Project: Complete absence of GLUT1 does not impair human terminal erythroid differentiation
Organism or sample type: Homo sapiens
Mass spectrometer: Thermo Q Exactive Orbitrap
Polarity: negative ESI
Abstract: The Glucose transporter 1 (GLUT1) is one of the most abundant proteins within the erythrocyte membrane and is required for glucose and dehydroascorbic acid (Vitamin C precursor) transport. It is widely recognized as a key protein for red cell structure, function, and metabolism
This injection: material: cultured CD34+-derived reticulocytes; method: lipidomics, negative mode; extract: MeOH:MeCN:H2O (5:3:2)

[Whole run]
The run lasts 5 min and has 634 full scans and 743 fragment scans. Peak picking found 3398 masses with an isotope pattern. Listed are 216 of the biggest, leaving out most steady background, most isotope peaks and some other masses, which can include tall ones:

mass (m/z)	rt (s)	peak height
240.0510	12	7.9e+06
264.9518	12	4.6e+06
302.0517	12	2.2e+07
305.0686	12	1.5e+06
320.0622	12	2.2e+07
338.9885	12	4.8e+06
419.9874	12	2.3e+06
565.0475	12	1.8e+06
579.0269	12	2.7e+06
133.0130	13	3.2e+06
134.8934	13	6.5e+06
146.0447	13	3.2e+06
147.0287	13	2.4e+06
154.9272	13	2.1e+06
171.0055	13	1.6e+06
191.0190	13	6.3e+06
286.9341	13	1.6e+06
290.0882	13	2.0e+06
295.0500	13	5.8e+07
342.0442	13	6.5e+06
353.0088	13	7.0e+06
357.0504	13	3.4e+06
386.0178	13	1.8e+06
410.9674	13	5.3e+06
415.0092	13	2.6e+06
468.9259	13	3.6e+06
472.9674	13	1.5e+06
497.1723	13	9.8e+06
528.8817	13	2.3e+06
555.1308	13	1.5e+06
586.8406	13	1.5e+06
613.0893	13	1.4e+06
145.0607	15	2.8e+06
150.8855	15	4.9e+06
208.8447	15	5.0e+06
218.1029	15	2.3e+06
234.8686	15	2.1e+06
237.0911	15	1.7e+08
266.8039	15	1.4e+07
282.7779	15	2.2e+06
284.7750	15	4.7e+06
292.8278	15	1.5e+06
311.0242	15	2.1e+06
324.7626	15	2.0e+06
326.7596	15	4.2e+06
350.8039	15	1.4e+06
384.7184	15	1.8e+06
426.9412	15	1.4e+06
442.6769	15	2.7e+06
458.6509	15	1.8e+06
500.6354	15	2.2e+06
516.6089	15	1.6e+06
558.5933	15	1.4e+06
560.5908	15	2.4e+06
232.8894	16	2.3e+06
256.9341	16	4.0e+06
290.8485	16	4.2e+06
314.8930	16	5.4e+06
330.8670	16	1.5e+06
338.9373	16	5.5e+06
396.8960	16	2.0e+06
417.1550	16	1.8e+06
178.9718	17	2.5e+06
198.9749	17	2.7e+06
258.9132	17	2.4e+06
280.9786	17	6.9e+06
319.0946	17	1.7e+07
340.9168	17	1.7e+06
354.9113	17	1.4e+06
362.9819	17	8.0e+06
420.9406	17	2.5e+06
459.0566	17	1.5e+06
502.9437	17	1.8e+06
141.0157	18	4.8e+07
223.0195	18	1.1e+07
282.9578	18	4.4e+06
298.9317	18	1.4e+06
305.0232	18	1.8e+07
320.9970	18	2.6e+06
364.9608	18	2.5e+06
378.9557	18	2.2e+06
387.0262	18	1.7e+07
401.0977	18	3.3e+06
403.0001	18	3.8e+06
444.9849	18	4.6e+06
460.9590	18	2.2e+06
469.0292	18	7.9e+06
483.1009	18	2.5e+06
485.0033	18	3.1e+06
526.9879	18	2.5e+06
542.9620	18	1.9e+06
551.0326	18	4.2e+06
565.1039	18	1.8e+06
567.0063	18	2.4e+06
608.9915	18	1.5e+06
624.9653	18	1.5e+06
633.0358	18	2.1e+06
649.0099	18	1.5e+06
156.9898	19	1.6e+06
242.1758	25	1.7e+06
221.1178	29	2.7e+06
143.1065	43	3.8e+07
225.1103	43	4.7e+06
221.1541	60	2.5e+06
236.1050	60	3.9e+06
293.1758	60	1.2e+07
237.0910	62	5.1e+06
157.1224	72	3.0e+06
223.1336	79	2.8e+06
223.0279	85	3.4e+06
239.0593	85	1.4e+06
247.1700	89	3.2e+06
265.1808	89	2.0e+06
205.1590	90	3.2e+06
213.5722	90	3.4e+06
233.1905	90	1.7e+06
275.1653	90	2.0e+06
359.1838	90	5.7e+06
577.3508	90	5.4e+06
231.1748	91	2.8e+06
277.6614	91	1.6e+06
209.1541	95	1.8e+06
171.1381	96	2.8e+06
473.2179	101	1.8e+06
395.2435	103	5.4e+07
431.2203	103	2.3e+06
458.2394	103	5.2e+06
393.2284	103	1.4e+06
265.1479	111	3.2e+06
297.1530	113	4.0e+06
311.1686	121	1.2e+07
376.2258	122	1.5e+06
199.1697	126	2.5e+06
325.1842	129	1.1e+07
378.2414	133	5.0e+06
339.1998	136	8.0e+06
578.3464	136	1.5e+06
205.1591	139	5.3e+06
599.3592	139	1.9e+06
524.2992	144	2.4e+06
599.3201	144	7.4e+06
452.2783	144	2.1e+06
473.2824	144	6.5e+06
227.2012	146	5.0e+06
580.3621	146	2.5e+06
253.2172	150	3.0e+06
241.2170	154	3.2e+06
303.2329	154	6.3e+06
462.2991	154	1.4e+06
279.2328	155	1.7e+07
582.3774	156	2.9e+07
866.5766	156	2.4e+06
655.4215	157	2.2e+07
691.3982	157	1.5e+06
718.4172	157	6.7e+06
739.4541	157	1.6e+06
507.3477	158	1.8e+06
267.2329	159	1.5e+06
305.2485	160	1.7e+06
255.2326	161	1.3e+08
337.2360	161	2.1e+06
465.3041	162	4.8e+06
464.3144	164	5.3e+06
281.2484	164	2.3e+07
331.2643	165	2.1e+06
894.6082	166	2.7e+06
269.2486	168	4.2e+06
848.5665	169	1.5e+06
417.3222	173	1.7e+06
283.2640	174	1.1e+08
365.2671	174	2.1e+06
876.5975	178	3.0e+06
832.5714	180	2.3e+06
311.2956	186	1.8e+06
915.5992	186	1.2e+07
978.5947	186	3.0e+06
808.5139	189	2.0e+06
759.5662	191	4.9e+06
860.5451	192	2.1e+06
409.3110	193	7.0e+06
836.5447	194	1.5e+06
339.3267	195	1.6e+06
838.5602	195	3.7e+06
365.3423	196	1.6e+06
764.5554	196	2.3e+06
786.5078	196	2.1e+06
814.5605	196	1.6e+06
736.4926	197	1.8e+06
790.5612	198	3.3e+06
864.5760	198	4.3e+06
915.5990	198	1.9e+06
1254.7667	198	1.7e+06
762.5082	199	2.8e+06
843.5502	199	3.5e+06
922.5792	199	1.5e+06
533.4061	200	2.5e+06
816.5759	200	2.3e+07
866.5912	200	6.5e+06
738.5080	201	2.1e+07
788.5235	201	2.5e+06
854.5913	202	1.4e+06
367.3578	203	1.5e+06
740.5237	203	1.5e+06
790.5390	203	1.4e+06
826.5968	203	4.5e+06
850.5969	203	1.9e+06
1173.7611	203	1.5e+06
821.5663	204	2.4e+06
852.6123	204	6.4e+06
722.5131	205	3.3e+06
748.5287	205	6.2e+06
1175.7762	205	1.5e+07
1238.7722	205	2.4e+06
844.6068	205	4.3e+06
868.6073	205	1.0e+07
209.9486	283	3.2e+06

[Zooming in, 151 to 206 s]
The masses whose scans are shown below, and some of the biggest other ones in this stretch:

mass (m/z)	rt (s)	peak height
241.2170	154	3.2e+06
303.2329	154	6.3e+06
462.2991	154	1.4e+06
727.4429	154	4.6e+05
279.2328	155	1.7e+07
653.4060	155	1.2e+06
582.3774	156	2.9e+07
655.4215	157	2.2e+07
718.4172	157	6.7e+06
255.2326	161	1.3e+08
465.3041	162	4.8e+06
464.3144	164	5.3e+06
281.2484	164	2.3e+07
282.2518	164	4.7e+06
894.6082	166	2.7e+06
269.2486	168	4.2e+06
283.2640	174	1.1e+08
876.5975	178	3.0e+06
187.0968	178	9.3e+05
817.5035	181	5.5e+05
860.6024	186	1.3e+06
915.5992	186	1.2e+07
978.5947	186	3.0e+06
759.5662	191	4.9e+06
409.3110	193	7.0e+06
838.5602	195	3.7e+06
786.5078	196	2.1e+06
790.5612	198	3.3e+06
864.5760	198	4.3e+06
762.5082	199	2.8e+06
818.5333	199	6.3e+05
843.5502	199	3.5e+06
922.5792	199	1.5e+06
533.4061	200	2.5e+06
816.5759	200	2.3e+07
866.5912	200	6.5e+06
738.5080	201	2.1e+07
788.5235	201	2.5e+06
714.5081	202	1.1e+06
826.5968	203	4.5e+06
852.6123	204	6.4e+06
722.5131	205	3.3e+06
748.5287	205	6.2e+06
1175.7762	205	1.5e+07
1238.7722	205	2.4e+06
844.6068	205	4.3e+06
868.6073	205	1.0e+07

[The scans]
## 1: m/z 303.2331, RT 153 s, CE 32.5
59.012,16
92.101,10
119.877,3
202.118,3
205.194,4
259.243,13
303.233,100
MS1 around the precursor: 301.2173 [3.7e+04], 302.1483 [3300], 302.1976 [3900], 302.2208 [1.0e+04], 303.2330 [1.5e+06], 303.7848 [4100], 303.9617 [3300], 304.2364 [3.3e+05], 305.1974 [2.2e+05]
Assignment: Losses from the precursor: CO2 to 259.243. Ion formula C20H31O2-; adduct and structure open. A better scan would help confirm this.

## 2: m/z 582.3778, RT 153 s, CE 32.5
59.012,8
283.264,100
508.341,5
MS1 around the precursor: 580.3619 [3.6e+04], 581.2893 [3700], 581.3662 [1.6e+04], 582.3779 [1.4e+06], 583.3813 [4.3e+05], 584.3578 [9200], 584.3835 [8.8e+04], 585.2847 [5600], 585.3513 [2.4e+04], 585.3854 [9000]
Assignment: Ion formula C28H57NO9P-; adduct and structure open. A better scan would help confirm this.

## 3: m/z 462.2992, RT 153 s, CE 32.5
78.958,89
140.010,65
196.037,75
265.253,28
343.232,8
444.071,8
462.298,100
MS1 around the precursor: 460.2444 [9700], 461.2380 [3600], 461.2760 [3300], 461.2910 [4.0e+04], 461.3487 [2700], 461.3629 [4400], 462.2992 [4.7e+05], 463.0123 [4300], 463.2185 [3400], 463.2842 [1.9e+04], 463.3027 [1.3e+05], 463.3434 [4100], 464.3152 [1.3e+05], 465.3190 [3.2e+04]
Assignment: Assigned product ions: 196.037 C5H11NO5P-, 140.010 C2H7NO4P-. Ion formula C23H45NO6P-; adduct and structure open. Confidence 1.00. Class: Glycerophospholipids.

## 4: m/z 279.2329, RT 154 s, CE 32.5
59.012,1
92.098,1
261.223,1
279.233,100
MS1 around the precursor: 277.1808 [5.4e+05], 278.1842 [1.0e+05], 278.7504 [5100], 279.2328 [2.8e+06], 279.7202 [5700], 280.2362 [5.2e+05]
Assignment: Ion formula C18H31O2-; adduct and structure open.

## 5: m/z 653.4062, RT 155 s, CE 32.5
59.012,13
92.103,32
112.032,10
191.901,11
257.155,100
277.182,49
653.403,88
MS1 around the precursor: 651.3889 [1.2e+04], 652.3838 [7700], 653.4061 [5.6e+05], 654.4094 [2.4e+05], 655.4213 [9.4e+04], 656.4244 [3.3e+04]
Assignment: Best ion formula, uncertain: C39H57O8-. A better scan would help confirm this.

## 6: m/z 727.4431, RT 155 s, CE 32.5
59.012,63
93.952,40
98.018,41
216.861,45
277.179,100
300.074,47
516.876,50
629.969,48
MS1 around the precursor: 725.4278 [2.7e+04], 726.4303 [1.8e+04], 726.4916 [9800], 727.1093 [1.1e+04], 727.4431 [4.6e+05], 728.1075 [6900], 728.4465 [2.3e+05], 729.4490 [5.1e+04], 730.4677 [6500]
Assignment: Best ion formula, uncertain: C42H63O10-. A better scan would help confirm this. Some main peaks are unassigned, so the spectrum may be mixed.

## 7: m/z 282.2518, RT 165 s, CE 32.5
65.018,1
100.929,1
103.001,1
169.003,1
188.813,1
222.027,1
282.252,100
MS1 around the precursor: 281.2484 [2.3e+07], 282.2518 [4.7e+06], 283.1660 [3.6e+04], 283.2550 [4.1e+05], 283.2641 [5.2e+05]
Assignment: Ion formula C18H33O2-; adduct and structure open. The selected precursor is its M+1 isotope peak.

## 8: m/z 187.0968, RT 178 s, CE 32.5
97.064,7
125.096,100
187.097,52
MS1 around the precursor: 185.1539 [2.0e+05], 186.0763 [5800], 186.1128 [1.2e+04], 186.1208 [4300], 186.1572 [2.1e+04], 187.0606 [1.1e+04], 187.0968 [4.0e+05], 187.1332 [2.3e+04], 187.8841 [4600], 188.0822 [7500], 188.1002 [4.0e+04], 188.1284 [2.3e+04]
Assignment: Fragments: 125.096 C8H13O-, 97.064 C6H9O-. Best structure, with high confidence: Azelaic acid, O=C(O)CCCCCCCC(=O)O (C9H16O4, [M-H]-). Confidence 0.91. Class: Fatty Acyls.
Ranked candidates for C9H16O4 [M-H]-: Azelaic acid, O=C(O)CCCCCCCC(=O)O (91%); other (9%)

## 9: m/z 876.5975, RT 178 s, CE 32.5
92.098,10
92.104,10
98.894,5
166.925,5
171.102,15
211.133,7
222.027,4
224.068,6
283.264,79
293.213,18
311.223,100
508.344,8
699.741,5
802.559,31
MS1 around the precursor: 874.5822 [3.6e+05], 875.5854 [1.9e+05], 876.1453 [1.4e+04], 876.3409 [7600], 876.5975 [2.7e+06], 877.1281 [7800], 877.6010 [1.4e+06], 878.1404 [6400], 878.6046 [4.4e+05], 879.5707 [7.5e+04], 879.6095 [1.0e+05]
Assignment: Fragments: 508.344 C25H50NO9-, 171.102 C9H15O3-. Likely formula C44H84NO10P ([M+CH3COO]-, ion C46H87NO12P-). Confidence 0.93. Class: Glycerophospholipids.

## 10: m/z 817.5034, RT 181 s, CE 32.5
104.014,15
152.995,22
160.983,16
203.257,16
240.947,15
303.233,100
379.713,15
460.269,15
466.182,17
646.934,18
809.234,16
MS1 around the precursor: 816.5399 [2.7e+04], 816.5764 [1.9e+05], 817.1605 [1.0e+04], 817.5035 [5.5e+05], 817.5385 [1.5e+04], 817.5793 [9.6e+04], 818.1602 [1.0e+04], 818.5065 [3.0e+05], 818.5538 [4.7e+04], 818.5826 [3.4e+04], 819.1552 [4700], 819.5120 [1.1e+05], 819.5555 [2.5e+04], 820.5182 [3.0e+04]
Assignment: PG 20:4_20:4, C46H75O10P, [M-H]-; phosphatidylglycerol (or its isomer BMP) by its class-specific fragments.

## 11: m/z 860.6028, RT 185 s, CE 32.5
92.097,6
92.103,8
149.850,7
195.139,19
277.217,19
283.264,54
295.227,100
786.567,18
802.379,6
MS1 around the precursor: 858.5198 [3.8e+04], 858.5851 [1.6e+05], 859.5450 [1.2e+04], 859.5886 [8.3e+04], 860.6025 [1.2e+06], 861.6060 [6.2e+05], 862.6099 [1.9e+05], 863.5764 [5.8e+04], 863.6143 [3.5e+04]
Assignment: Fragments: 295.227 C18H31O3-, 277.217 C18H29O2-, 195.139 C12H19O2-. Lipid PC 36:2;O (C44H84NO9P, [M+CH3COO]-); chains and positions are not fixed. Confidence 0.92.

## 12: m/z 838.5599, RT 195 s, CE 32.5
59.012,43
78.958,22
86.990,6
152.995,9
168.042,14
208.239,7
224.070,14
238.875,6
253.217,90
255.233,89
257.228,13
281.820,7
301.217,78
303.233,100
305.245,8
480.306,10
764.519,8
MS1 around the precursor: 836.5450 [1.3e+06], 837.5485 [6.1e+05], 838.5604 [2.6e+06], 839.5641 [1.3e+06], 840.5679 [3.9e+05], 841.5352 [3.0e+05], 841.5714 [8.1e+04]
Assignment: Assigned product ions: 480.306 C23H47NO7P-, 301.217 C20H29O2-, 224.070 C14H10NO2-, 168.042 C4H11NO4P-. The fragments point to phosphatidylcholine: PC 16:0_20:5, C44H78NO8P, [M+CH3COO]-. Chain lengths come from the fragments; sn-positions and double-bond positions are open.

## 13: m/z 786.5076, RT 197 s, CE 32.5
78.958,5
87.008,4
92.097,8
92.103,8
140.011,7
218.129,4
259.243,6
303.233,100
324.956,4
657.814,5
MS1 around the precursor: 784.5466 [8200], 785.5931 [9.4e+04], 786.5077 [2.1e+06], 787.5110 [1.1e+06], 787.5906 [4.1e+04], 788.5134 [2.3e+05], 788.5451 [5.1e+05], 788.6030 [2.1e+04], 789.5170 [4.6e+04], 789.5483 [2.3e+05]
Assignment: Fragments: 140.011 C2H7NO4P-, 87.008 C3H3O3-. Fragments are those of a phosphatidylethanolamine. Mass fits PE 20:4_20:4, C45H74NO8P, as [M-H]-. Double-bond positions are not determined.

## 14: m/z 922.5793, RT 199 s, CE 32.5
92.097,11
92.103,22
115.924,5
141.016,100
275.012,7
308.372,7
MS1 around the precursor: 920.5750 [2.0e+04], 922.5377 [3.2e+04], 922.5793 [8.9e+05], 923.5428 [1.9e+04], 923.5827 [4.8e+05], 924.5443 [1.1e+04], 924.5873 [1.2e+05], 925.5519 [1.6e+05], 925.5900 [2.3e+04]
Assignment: Best ion formula, uncertain: C48H86NNaO12P-. This ion alone may not settle the call. Confidence 0.81.

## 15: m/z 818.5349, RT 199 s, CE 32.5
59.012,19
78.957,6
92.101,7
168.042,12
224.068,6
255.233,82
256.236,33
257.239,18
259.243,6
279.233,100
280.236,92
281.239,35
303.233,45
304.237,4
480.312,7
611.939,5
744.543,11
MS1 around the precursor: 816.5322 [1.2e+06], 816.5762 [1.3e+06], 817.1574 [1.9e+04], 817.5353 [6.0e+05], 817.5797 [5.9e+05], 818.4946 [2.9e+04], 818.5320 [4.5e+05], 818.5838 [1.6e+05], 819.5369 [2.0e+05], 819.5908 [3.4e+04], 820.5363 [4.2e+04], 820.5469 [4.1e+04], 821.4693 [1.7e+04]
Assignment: Best ion formula, uncertain: C46H77NO9P-. This ion alone may not settle the call.

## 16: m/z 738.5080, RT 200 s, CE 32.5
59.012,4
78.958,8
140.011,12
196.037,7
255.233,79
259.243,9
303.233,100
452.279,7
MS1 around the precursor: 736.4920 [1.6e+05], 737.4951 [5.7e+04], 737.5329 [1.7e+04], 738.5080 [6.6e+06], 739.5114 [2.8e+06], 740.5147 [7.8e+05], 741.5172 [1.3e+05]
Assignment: [M-H]- of PE 16:0_20:4, C41H74NO8P (rule-based lipid annotation).

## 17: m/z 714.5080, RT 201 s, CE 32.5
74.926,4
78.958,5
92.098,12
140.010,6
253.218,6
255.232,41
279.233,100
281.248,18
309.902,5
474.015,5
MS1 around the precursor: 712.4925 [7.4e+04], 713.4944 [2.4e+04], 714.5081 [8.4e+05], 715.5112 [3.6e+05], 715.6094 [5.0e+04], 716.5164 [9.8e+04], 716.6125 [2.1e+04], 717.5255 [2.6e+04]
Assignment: Assigned product ions: 281.248 C18H33O2-, 255.232 C16H31O2-, 140.010 C2H7NO4P-. Lipid: PE 16:0_18:2 (C39H74NO8P, [M-H]-). Chain lengths come from the fragments; sn-positions and double-bond positions are open.

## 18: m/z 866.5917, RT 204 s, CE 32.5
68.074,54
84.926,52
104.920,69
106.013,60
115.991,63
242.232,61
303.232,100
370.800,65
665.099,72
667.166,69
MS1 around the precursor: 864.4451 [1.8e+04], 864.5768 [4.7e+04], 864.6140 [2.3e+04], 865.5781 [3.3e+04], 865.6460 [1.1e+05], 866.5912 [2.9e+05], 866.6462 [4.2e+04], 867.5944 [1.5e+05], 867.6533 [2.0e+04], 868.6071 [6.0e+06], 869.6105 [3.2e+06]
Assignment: Best ion formula, uncertain: C48H85NO10P-. Some main peaks are unassigned, so the spectrum may be mixed.

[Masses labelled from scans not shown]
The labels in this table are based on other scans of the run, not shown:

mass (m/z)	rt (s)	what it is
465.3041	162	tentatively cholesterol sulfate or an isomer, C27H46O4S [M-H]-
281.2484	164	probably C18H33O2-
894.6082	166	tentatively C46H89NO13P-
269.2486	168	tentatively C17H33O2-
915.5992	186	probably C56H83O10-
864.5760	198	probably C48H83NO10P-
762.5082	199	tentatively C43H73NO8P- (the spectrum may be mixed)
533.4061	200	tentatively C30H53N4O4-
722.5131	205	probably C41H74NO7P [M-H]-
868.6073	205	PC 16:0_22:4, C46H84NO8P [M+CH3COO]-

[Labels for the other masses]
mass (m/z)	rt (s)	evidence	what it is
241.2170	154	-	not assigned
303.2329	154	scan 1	probably C20H31O2-
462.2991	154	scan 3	C23H45NO6P-
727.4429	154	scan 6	tentatively C42H63O10- (the spectrum may be mixed)
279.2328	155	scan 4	probably C18H31O2-
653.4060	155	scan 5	tentatively C39H57O8-
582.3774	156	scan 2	probably C28H57NO9P-
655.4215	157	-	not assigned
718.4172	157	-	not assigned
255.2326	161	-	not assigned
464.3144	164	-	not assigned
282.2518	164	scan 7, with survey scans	probably an isotope peak of 281.2484
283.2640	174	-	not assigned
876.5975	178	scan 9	probably C44H84NO10P [M+CH3COO]-
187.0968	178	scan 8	Azelaic acid, C9H16O4 [M-H]-
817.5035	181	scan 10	PG 20:4_20:4 or its isomer BMP, C46H75O10P [M-H]-
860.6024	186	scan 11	PC 36:2;O, C44H84NO9P [M+CH3COO]-
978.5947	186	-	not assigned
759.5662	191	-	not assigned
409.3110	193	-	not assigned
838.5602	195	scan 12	PC 16:0_20:5, C44H78NO8P [M+CH3COO]-
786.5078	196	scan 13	PE 20:4_20:4, C45H74NO8P [M-H]-
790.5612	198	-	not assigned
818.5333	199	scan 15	tentatively C46H77NO9P-
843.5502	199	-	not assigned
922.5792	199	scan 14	tentatively C48H86NNaO12P-
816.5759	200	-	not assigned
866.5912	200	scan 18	tentatively C48H85NO10P- (the spectrum may be mixed)
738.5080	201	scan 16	PE 16:0_20:4, C41H74NO8P [M-H]-
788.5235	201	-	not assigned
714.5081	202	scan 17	PE 16:0_18:2, C39H74NO8P [M-H]-
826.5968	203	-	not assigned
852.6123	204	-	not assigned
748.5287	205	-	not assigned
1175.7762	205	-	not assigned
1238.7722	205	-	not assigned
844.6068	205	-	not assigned